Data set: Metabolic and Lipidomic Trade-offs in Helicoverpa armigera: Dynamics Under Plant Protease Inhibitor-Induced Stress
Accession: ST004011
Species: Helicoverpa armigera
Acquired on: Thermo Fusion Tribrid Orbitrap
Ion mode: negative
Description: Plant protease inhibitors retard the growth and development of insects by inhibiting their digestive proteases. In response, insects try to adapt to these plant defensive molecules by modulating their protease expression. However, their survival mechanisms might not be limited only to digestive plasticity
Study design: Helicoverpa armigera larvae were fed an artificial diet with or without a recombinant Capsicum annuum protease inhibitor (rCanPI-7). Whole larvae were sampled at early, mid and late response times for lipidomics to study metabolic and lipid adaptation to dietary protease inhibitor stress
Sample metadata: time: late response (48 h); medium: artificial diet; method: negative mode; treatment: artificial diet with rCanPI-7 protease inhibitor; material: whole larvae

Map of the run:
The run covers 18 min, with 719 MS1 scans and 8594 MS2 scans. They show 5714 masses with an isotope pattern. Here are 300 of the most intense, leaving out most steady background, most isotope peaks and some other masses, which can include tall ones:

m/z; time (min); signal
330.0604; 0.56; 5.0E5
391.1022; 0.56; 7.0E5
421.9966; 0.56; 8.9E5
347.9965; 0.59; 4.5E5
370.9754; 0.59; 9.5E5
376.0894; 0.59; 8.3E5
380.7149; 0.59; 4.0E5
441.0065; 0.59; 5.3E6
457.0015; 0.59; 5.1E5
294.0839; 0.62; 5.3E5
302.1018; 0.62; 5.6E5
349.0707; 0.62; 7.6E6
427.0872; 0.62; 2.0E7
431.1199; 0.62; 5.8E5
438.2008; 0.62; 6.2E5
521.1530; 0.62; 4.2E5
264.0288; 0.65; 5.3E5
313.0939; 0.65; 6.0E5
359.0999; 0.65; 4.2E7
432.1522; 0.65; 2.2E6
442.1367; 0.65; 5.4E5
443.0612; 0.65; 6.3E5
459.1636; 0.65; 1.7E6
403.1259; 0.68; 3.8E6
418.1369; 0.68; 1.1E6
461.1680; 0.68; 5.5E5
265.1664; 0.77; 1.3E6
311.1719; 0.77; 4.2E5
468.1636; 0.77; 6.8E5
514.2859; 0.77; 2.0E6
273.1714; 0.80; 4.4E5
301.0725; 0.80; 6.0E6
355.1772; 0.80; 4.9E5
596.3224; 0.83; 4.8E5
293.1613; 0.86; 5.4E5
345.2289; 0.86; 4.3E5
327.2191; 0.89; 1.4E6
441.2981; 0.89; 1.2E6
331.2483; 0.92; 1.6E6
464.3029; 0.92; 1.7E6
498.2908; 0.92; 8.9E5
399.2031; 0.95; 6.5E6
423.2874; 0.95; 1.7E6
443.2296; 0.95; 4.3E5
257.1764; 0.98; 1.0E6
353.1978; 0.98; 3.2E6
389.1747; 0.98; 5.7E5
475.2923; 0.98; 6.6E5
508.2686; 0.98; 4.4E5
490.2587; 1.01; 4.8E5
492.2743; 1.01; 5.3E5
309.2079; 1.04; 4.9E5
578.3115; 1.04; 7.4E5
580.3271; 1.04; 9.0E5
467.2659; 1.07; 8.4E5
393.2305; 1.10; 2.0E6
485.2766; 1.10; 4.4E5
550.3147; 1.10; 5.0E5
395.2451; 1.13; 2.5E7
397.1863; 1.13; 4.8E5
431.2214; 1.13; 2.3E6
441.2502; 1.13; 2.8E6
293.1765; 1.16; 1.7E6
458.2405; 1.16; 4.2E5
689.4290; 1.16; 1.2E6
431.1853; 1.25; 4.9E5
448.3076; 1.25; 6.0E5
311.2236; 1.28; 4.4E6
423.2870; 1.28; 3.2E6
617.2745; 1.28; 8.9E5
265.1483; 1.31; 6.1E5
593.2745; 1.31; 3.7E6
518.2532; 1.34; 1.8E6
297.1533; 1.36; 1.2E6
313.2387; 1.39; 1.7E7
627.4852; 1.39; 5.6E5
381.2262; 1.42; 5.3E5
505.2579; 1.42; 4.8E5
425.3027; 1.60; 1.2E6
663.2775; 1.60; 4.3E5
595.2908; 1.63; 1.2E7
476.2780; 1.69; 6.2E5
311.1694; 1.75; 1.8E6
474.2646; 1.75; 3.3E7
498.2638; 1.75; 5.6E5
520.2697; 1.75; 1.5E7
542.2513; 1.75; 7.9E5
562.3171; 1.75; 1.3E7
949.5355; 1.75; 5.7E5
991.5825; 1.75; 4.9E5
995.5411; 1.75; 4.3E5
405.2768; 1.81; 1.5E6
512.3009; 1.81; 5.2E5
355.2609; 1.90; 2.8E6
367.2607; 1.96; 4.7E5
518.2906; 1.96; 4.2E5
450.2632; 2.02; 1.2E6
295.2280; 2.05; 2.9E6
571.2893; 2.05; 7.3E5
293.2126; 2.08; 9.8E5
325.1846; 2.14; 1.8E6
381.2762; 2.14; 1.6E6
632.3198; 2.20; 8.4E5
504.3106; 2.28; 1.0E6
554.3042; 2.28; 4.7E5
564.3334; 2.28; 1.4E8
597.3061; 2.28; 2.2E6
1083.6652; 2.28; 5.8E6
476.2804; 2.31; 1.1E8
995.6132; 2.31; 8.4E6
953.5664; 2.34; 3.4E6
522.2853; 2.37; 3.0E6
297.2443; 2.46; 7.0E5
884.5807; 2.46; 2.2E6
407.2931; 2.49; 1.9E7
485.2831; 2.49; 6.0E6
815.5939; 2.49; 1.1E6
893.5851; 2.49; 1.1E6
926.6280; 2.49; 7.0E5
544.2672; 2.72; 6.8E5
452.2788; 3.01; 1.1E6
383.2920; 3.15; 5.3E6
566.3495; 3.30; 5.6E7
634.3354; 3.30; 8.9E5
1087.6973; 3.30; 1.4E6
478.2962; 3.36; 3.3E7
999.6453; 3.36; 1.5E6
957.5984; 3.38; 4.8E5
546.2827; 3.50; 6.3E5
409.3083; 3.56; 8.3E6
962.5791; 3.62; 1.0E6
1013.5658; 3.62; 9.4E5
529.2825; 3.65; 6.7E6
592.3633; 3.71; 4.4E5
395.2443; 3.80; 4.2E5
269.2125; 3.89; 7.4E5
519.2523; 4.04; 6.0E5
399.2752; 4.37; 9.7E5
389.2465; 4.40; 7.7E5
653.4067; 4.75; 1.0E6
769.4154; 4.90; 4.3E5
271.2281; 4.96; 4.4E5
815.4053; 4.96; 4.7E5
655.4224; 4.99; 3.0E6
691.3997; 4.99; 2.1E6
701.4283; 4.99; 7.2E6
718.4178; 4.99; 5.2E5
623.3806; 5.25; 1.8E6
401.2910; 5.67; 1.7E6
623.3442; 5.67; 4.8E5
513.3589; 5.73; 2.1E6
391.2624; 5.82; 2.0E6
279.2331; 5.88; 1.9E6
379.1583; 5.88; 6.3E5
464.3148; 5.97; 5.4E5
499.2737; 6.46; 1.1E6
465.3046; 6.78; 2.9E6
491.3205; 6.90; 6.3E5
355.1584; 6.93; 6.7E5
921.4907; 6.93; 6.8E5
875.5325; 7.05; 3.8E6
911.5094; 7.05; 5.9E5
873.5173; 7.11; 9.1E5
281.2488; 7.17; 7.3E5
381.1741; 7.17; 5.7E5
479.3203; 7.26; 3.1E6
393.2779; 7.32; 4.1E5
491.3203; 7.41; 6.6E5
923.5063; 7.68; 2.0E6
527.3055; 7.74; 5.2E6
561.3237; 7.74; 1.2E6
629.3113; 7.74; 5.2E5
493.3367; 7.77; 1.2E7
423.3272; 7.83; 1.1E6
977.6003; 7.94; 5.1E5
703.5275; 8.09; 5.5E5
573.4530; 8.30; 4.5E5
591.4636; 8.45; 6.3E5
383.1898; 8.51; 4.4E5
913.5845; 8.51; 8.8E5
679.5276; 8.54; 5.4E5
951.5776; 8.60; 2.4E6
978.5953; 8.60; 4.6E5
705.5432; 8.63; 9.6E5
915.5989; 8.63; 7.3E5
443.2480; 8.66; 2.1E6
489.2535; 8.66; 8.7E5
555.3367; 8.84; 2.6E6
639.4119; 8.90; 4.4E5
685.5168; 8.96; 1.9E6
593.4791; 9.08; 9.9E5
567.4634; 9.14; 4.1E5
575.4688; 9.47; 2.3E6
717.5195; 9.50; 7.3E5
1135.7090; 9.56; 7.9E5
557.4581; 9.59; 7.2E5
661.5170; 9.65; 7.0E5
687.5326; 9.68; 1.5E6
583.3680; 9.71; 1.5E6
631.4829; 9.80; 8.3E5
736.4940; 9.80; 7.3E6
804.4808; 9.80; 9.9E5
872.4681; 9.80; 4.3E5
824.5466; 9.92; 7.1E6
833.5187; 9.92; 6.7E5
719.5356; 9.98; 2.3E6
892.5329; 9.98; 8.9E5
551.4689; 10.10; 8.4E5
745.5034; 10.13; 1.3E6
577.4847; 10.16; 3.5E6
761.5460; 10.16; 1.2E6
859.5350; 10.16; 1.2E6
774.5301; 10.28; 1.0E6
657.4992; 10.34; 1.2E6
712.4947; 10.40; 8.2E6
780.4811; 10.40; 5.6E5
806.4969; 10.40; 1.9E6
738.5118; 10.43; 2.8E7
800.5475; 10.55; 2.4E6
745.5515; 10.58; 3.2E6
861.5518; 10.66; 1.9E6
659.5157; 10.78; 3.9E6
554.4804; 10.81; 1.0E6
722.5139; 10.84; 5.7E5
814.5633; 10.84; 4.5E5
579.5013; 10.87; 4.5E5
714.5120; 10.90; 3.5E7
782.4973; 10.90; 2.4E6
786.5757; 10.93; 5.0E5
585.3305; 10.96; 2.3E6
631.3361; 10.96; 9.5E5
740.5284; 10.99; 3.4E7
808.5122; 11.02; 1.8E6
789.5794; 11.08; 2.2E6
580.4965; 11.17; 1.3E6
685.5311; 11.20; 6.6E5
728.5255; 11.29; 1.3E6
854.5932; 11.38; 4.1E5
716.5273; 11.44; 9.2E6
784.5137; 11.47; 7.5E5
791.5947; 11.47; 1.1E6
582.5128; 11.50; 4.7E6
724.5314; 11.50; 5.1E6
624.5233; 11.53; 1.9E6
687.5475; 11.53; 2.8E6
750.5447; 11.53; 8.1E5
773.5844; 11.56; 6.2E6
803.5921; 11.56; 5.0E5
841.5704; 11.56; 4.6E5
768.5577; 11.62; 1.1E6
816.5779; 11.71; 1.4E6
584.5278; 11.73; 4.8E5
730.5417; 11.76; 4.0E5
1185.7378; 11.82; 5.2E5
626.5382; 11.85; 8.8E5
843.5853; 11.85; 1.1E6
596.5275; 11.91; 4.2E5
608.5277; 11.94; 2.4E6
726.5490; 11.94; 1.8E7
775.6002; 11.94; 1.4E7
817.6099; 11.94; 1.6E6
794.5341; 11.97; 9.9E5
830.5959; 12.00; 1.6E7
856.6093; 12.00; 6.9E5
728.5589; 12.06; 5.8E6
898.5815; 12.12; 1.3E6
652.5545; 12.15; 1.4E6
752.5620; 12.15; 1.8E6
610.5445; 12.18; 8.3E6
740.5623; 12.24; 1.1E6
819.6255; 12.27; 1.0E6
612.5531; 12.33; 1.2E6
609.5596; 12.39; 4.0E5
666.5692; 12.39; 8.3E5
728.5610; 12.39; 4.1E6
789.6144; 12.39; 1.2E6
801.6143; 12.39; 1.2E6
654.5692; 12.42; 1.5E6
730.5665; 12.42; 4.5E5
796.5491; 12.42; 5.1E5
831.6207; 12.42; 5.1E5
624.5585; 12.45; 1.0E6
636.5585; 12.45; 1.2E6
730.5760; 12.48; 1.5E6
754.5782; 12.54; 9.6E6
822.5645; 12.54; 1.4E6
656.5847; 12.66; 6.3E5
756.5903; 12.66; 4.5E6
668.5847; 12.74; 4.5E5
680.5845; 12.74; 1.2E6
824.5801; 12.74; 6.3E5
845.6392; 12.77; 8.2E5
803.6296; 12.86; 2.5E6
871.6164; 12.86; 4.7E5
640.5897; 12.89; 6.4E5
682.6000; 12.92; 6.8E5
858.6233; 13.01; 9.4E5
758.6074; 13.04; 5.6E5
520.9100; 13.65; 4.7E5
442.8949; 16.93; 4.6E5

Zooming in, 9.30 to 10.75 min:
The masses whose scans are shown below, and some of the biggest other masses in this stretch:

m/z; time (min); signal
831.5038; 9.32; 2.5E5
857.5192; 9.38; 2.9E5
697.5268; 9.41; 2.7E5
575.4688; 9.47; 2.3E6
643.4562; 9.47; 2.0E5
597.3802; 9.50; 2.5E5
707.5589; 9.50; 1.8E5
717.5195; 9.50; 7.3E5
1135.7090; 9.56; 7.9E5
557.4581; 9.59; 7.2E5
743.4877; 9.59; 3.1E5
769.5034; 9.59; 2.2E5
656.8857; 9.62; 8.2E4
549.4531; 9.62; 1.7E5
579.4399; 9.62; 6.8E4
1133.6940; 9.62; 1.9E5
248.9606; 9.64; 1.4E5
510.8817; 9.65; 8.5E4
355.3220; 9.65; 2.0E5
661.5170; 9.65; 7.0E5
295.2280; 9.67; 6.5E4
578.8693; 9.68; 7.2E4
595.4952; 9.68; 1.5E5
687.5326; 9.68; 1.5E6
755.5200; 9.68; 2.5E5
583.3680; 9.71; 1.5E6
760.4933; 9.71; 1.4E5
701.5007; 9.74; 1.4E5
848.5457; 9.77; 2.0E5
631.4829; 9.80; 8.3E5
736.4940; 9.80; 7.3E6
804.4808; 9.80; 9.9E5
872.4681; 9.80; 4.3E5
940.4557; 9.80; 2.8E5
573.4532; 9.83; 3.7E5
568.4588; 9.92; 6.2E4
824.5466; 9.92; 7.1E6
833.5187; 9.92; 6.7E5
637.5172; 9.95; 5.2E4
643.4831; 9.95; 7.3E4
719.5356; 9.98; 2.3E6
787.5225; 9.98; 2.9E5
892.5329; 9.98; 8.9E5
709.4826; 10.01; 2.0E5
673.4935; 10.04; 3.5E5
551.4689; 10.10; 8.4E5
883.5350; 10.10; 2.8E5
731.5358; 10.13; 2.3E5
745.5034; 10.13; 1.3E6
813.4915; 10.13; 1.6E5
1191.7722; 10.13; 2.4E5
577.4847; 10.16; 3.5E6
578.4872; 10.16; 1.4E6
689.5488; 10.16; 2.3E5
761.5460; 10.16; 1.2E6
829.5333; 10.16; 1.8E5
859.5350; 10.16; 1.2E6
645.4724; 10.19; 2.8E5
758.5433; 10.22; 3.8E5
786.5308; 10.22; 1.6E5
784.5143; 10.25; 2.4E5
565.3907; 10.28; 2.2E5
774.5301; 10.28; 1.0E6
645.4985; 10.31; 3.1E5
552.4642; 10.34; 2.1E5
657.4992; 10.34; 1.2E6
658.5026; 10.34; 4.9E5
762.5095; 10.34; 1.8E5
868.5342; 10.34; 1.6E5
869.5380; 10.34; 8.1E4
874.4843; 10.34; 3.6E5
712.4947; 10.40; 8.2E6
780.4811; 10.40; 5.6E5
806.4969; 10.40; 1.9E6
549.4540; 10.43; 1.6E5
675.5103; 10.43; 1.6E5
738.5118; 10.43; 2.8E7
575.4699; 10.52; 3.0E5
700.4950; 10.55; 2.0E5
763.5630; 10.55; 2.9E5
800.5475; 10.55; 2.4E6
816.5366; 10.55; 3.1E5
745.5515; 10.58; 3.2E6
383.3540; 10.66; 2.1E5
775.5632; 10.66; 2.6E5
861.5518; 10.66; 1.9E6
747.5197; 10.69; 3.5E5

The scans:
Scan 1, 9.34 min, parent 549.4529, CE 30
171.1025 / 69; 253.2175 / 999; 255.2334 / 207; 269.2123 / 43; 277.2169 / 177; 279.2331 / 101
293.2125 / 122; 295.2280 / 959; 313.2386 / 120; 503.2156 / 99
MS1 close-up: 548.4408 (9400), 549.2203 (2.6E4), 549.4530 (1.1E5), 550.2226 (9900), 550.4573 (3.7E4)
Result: Composition C34H61O5-; not identified further.

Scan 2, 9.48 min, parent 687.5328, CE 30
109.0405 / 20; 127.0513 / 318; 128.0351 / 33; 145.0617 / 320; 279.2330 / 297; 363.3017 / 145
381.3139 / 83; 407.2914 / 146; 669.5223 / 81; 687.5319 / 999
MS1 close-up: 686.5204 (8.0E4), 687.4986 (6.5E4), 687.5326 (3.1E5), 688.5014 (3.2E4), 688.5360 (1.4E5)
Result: Likely formula C41H72N2O6 ([M-H]-, ion C41H71N2O6-). Likely class: Carboxylic acids and derivatives.
Candidates for C41H72N2O6 [M-H]-, with the chance of each:
CCCCCC=CCC=CCCCCCCCC(=O)OC(CC=CCCCCCCCC(=O)NC(CCC(N)=O)C(=O)O)CCCCCC (in silico), p=6%
CCCCCC=CCC=CCCCCCCCC(=O)OCCCCCCCCC=CCCCCCCCC(=O)NC(CCC(N)=O)C(=O)O (in silico), p=5%
CCCCCC=CCC=CCCCCCCCC(=O)OC(C)CCCCCCC=CCCCCCCCC(=O)NC(CCC(N)=O)C(=O)O (in silico), p=3%
not listed, p=86%

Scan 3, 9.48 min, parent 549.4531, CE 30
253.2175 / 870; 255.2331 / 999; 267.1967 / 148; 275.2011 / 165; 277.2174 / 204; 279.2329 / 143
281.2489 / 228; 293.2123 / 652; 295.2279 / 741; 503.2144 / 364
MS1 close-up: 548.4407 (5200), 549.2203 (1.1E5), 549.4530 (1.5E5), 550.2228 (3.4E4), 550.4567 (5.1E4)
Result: Likely formula C34H62O5 ([M-H]-, ion C34H61O5-).

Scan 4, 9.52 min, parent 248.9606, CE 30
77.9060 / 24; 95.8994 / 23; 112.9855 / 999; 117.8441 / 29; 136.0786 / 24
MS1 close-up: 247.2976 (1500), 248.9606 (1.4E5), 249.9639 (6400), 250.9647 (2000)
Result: Reads as inorganic or metal-containing ion.

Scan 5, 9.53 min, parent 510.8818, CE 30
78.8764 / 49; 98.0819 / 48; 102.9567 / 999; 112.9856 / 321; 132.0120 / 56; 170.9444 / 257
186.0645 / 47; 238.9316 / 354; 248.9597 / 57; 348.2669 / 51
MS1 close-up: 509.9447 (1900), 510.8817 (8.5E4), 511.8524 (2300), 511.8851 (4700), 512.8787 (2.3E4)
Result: Reads as inorganic or metal-containing ion.

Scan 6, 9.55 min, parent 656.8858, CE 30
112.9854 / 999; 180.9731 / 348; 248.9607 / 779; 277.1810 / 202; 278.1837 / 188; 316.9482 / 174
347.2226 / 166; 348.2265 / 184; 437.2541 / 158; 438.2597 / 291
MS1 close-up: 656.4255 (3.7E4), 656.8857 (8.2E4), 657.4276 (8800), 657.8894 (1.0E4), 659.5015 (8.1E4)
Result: Reads as salt cluster ion (C10H10O20Na9-).

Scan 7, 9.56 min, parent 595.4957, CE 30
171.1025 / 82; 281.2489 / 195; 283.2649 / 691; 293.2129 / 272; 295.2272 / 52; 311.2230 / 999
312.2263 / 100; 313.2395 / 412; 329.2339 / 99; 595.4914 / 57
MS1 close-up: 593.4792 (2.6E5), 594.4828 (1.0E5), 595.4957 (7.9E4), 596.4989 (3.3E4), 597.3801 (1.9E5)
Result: Composition C36H67O6-; not identified further.

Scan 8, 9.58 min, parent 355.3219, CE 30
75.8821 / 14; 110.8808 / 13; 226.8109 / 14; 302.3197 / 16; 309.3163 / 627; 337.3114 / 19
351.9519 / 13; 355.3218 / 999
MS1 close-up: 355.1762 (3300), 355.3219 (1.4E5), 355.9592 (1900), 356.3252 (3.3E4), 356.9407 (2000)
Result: Composition C22H43O3-; not identified further.

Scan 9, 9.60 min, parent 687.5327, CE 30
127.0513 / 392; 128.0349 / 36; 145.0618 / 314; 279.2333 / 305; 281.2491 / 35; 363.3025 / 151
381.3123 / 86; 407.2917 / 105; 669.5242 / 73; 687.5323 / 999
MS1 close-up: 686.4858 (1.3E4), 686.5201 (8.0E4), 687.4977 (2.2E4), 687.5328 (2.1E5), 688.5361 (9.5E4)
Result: Composition C41H71N2O6-; not identified further. Likely class: Carboxylic acids and derivatives.

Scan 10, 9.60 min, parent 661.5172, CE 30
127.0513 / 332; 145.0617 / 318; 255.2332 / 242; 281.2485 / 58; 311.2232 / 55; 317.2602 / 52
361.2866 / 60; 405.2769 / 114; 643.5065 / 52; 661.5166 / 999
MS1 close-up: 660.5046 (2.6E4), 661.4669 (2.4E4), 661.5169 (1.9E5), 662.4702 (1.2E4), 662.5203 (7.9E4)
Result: Mass differences fit H2O to 643.5065. Tentative composition C39H69N2O6-.

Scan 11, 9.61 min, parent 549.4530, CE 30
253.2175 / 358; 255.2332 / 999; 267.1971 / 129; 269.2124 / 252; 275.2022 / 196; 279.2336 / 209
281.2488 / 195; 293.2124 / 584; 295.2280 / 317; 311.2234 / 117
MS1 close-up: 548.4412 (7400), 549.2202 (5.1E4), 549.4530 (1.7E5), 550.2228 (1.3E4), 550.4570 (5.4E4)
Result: Composition C34H61O5-; not identified further.

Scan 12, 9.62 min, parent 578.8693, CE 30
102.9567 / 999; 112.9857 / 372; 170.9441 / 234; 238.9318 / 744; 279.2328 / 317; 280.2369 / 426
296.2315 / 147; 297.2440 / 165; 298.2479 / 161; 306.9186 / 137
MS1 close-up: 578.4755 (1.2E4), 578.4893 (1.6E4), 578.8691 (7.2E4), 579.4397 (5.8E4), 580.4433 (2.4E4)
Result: Reads as salt cluster ion (C8H8O16ClNa8-). The spectrum may be mixed.

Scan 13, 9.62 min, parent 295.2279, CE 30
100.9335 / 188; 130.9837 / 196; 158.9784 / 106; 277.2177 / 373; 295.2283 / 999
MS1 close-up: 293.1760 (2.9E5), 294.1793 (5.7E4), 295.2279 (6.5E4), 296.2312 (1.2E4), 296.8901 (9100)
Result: Mass differences fit H2O to 277.2177. Composition C18H31O3-; not identified further.

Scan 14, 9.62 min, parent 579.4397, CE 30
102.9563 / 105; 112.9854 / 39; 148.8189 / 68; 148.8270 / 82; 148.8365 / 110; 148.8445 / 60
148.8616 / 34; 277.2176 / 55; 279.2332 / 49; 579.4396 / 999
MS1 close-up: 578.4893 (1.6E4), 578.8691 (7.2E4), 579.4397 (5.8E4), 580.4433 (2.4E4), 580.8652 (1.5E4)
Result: Composition C36H60NaO4-; not identified further. Another ion of the same compound would help confirm this. The spectrum may be mixed.

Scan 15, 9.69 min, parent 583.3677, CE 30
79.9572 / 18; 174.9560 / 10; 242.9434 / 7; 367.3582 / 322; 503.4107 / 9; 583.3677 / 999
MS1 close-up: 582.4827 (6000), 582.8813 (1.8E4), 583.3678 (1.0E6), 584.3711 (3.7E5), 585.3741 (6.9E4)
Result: Likely formula C32H56O7S ([M-H]-, ion C32H55O7S-).
Candidates for C32H56O7S [M-H]-, with the chance of each:
CCCCCCCCCCCCCCCCCCCCCCCC(=O)OCCc1ccc(O)c(OS(=O)(=O)O)c1 (in silico), p=11%
CCCCCCCCCCCCCCCCCCCCCCCC(=O)OCCc1ccc(OS(=O)(=O)O)c(O)c1 (in silico), p=3%
not listed, p=86%

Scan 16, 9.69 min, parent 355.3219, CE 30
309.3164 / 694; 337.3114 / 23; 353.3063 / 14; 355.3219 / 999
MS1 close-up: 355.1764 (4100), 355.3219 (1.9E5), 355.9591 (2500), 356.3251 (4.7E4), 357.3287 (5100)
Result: Composition C22H43O3-; not identified further. Likely class: Fatty Acyls.

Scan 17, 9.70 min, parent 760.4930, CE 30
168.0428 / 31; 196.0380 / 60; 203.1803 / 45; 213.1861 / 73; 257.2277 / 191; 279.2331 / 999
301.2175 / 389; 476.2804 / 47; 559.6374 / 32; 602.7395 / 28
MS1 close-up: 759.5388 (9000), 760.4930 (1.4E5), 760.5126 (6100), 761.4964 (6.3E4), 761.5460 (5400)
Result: Fragments are those of a phosphatidylethanolamine. Mass fits PE 18:2_20:5, C43H72NO8P, as [M-H]-.

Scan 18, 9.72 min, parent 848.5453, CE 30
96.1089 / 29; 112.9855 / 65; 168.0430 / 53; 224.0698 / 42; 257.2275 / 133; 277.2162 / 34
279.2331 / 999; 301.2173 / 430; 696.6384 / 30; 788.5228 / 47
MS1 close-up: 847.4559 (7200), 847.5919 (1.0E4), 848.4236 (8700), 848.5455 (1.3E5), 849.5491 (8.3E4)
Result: PC 18:2_20:5, C46H78NO8P, [M+HCOO]-; phosphatidylcholine by its class-specific fragments.

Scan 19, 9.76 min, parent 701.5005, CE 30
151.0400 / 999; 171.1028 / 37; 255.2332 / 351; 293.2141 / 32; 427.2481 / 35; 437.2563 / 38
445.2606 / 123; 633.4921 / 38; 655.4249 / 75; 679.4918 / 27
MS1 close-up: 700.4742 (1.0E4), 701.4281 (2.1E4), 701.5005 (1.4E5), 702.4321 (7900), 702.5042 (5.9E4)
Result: Formula candidates: C42H69O8-, score 0.77; C34H75N2O8P2-, score 0.17. If right, neutral C42H70O8, [M-H]-.

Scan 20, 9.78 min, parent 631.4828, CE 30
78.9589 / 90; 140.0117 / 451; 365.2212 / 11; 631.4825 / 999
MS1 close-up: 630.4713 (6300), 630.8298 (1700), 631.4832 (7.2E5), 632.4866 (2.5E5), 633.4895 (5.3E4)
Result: [M-H]- of PE-Cer 32:1;O2, C34H69N2O6P.

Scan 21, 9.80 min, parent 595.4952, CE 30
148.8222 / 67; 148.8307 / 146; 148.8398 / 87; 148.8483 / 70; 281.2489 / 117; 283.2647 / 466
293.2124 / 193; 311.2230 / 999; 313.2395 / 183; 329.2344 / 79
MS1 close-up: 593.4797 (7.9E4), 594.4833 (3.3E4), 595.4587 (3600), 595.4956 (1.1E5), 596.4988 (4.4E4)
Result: Composition C36H67O6-; not identified further. Likely class: Fatty Acyls.

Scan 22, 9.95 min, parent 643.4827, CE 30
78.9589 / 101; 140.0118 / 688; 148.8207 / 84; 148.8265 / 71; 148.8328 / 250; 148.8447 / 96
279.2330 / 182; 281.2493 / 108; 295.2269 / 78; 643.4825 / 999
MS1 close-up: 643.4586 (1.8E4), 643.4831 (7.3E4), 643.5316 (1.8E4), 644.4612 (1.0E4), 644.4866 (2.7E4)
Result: A weak lead: PE-Cer 33:2;O2, C35H69N2O6P, [M-H]-.

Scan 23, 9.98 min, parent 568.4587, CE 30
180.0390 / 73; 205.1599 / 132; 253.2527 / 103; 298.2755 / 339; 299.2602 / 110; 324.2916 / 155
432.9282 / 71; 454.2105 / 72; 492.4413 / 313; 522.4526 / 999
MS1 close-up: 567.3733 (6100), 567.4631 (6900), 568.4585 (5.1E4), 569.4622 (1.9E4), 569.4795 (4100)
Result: Composition C33H62NO6-; not identified further.

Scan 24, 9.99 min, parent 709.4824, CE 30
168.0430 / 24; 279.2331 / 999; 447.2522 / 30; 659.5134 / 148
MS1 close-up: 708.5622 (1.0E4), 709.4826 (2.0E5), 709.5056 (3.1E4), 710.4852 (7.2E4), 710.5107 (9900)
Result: CCCCCC=CCC=CCCCCCCCC(=O)OCC(COP(=O)(O)OC)OC(=O)CCCCCCCC=CCC=CCCCCC or a close isomer (C40H71O8P, [M-H]-).
Candidates for C40H71O8P [M-H]-, with the chance of each:
CCCCCC=CCC=CCCCCCCCC(=O)OCC(COP(=O)(O)OC)OC(=O)CCCCCCCC=CCC=CCCCCC, p=41%
CCCCC=CCC=CCCCCCCCC(=O)OCC(COP(=O)(O)OCC)OC(=O)CCCCCCCC=CCC=CCCCCC, p=11%
CCC=CCC=CCC=CCCCCCCCCCC(=O)OC(COC(=O)CCCCCCCC=CCCCCCC)COP(=O)(O)OC, p=9%
CCCCC=CCC=CCCCCCCCC(=O)OCC(COP(=O)(O)OC)OC(=O)CCCCCCCC=CCC=CCCCCCC, p=5%
not listed, p=34%

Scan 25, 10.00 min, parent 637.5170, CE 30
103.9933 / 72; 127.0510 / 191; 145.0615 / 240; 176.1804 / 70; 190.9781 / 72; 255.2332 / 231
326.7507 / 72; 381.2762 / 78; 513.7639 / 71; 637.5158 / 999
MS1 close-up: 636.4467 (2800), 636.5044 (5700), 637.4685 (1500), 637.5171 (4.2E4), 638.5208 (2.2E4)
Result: Likely formula C37H70N2O6 ([M-H]-, ion C37H69N2O6-). Likely class: Carboxylic acids and derivatives. A better scan would help confirm this.
Candidates for C37H70N2O6 [M-H]-, with the chance of each:
CCCCCCCCCCCCCCCC(=O)OCCCCCCCCCCCCCCCC(=O)NC(CCC(N)=O)C(=O)O (in silico), p=8%
CCCCCCCCCCCCCCCC(=O)OC(CCCCCCCC)CCCCCCC(=O)NC(CCC(N)=O)C(=O)O (in silico), p=8%
CCCCCCCCCCCCCCCC(=O)OC(CCCCCCCCCCCCC)CC(=O)NC(CCC(N)=O)C(=O)O (in silico), p=3%
not listed, p=81%

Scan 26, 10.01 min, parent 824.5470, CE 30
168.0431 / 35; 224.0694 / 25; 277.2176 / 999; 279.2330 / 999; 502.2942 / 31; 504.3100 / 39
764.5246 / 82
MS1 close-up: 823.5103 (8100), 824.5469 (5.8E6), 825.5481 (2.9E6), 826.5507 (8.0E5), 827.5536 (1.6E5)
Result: [M+HCOO]- of PC 18:2_18:3, C44H78NO8P (rule-based lipid annotation). Double-bond positions are not determined.

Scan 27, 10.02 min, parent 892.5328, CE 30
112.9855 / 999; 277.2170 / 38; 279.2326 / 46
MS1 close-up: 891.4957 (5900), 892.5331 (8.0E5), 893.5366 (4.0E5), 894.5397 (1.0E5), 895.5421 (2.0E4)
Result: Appears at about the same time as scan 26, and the two masses fit one molecule, C44H78NO8P, as [M+HCOO]- there and [M+HCOO+HCOONa]- here. So this ion is probably C46H80NNaO12P-.

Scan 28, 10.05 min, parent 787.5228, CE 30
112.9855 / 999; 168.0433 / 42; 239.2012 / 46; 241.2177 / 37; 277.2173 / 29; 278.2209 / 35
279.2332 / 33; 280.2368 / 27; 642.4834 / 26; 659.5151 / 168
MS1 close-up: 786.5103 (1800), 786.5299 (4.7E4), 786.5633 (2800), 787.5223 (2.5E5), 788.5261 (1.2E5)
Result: Composition C39H77N2NaO10P-; not identified further. Another ion of the same compound would help confirm this.

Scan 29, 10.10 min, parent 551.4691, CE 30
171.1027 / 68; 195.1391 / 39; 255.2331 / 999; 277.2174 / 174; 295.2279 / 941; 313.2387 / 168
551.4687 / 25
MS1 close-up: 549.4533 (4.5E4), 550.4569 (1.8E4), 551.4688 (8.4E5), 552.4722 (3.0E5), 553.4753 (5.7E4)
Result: Composition C34H63O5-; not identified further.

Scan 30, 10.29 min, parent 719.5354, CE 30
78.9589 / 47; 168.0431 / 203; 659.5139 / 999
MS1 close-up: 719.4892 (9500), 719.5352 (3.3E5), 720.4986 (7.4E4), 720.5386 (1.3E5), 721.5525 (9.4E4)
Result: Level 3: SM 32:1;O2 | C37H75N2O6P | [M+HCOO]-.

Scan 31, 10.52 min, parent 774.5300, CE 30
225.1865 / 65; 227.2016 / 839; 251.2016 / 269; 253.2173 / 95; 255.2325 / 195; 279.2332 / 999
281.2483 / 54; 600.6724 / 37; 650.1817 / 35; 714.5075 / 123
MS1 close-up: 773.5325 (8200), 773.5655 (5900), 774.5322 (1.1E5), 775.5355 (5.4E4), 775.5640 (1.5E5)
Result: phosphatidylcholine; PC 14:0_18:2; C40H76NO8P; [M+HCOO]-.

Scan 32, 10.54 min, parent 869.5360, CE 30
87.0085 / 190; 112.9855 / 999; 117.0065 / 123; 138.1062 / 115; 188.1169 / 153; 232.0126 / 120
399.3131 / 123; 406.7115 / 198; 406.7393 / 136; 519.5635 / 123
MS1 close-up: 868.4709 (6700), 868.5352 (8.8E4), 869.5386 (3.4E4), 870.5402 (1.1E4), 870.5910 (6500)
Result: Tentative composition C46H79NO12P-. What was isolated is the M+1 isotope of that ion.

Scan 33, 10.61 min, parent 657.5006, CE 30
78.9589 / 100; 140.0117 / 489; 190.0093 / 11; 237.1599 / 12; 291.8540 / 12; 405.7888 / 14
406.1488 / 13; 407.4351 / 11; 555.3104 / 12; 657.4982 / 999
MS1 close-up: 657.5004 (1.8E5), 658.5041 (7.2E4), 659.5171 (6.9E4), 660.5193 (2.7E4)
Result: Likely the lipid PE-Cer 34:2;O2 (C36H71N2O6P, [M-H]-).

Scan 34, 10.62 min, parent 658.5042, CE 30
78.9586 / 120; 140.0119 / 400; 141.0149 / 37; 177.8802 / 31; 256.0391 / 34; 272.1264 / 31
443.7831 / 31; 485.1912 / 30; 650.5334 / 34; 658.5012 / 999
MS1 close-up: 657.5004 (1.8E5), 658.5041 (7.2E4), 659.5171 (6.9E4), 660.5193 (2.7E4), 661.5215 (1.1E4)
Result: A weak lead: PE-Cer 34:2;O2, C36H71N2O6P, [M-H]-. What was isolated is the M+1 isotope of that ion.

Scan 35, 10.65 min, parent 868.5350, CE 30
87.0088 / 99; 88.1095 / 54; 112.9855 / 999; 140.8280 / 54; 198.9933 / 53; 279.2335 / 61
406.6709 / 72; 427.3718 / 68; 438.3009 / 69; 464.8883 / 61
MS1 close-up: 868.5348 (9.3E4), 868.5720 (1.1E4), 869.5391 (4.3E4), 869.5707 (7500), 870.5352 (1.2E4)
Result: Tentative composition C46H79NO12P-. A better scan would help confirm this. Some main peaks are unassigned, so the spectrum may be mixed.

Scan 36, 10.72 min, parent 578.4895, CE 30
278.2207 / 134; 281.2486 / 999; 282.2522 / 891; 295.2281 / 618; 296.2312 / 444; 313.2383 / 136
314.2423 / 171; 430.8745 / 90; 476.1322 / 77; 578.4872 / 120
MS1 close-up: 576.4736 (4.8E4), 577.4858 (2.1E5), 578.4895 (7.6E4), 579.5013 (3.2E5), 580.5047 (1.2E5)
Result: Composition C36H65O5-; not identified further. What was isolated is the M+1 isotope of that ion.

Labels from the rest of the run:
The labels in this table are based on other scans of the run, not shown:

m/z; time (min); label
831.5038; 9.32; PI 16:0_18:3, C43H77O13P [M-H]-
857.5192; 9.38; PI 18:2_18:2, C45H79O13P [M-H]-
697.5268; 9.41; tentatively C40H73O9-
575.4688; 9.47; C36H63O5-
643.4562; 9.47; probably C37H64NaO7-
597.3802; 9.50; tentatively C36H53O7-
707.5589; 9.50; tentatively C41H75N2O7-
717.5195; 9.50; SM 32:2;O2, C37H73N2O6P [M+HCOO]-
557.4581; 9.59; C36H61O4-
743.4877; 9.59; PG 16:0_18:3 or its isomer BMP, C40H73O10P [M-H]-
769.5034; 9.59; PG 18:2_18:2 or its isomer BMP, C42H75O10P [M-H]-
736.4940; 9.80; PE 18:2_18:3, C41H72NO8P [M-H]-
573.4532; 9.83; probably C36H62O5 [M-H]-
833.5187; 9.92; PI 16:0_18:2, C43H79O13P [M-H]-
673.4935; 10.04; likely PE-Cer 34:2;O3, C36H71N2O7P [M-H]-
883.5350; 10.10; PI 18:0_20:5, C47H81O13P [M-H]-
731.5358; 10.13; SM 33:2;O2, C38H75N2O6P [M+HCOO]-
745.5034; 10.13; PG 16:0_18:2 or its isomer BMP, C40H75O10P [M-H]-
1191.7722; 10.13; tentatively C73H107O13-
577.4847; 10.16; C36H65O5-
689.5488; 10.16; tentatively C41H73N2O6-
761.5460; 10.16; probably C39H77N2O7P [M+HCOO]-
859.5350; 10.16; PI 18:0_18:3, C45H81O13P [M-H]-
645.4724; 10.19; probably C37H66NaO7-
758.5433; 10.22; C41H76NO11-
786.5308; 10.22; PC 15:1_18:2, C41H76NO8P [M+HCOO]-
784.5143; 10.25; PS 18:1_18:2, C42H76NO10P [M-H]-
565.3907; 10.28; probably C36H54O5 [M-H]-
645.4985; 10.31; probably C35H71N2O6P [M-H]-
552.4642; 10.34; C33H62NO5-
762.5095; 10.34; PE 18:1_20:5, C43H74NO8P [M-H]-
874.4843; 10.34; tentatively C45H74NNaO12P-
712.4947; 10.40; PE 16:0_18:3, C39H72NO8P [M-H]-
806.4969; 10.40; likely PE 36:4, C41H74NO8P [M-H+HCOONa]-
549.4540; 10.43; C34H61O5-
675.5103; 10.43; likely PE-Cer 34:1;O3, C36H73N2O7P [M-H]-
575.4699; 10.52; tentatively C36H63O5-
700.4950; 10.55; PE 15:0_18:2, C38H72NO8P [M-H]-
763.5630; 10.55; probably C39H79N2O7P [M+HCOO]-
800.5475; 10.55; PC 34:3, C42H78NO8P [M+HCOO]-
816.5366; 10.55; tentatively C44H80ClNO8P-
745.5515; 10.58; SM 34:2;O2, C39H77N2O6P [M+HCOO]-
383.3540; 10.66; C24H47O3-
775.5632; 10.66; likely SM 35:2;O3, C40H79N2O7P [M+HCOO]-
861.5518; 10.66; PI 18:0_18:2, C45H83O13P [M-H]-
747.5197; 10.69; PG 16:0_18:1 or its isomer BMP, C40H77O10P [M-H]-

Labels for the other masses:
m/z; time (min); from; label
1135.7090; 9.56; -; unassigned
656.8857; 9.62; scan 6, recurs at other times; probably a salt cluster ion (perhaps background, or a peak's tail)
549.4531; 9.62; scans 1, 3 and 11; probably C34H62O5 [M-H]-
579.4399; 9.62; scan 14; probably C36H60NaO4- (the spectrum may be mixed)
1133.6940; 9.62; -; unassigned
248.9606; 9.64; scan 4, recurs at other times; probably an inorganic or metal-containing ion (perhaps background, or a peak's tail)
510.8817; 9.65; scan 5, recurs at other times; probably an inorganic or metal-containing ion (perhaps background, or a peak's tail)
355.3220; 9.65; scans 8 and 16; C22H43O3-
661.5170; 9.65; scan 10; tentatively C39H69N2O6-
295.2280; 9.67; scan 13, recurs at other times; probably C18H31O3- (perhaps background, or a peak's tail)
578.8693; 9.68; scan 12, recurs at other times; probably a salt cluster ion (perhaps background, or a peak's tail)
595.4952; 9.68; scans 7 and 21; C36H67O6-
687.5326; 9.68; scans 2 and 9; probably C41H72N2O6 [M-H]-
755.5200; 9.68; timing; probably [M-H+HCOONa]- of the molecule that gives 687.5326 (C41H72N2O6)
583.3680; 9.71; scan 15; probably C32H56O7S [M-H]-
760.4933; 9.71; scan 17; PE 18:2_20:5, C43H72NO8P [M-H]-
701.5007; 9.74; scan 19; unassigned
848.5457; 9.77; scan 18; PC 18:2_20:5, C46H78NO8P [M+HCOO]-
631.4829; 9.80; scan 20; PE-Cer 32:1;O2, C34H69N2O6P [M-H]-
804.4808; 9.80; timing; probably [M-H+HCOONa]- of the molecule that gives 736.4940 (PE 18:2_18:3)
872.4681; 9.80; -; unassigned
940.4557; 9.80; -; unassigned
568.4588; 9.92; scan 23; C33H62NO6-
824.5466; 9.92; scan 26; PC 18:2_18:3, C44H78NO8P [M+HCOO]-
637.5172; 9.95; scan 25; probably C37H70N2O6 [M-H]-
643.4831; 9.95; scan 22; tentatively PE-Cer 33:2;O2, C35H69N2O6P [M-H]-
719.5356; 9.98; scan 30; SM 32:1;O2, C37H75N2O6P [M+HCOO]-
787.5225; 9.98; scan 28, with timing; probably [M+HCOO+HCOONa]- of the molecule that gives 719.5356 (SM 32:1;O2)
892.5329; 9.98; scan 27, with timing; probably [M+HCOO+HCOONa]- of the molecule that gives 824.5466 (PC 18:2_18:3)
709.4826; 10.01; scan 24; CCCCCC=CCC=CCCCCCCCC(=O)OCC(COP(=O)(O)OC)OC(=O)CCCCCCCC=CCC=CCCCCC or an isomer, C40H71O8P [M-H]-
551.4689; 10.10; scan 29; C34H63O5-
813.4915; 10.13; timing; probably [M-H+HCOONa]- of the molecule that gives 745.5034 (PG 16:0_18:2 or its isomer BMP)
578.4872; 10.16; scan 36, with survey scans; probably an isotope peak of 577.4847
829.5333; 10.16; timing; probably [M+HCOO+HCOONa]- of the molecule that gives 761.5460 (C39H77N2O7P)
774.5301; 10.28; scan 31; PC 14:0_18:2, C40H76NO8P [M+HCOO]-
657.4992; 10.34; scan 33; likely PE-Cer 34:2;O2, C36H71N2O6P [M-H]-
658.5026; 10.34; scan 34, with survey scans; probably an isotope peak of 657.4992
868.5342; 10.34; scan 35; tentatively C46H79NO12P- (the spectrum may be mixed)
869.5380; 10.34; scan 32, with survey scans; probably an isotope peak of 868.5342
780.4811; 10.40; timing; probably [M-H+HCOONa]- of the molecule that gives 712.4947 (PE 16:0_18:3)
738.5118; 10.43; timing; probably [M-H]- of the molecule that gives 806.4969 (likely PE 36:4)

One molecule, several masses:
- At 9.68 min, 2 masses probably come from one molecule, C41H72N2O6: 687.5326 [M-H]- and 755.5200 [M-H+HCOONa]-.
- At 9.80 min, 2 masses probably come from one molecule, PE 18:2_18:3 (C41H72NO8P): 736.4940 [M-H]- and 804.4808 [M-H+HCOONa]-.
- At 9.92 min, 2 masses probably come from one molecule, PC 18:2_18:3 (C44H78NO8P): 824.5466 [M+HCOO]- and 892.5329 [M+HCOO+HCOONa]-.
- At 9.98 min, 2 masses probably come from one molecule, SM 32:1;O2 (C37H75N2O6P): 719.5356 [M+HCOO]- and 787.5225 [M+HCOO+HCOONa]-.
- At 10.13 min, 2 masses probably come from one molecule, PG 16:0_18:2 or its isomer BMP (C40H75O10P): 745.5034 [M-H]- and 813.4915 [M-H+HCOONa]-.
- At 10.16 min, 2 masses probably come from one molecule, C39H77N2O7P: 761.5460 [M+HCOO]- and 829.5333 [M+HCOO+HCOONa]-.
- At 10.40 min, 2 masses probably come from one molecule, PE 16:0_18:3 (C39H72NO8P): 712.4947 [M-H]- and 780.4811 [M-H+HCOONa]-.
- At 10.40 min, 2 masses probably come from one molecule, likely PE 36:4 (C41H74NO8P): 806.4969 [M-H+HCOONa]- and 738.5118 [M-H]-.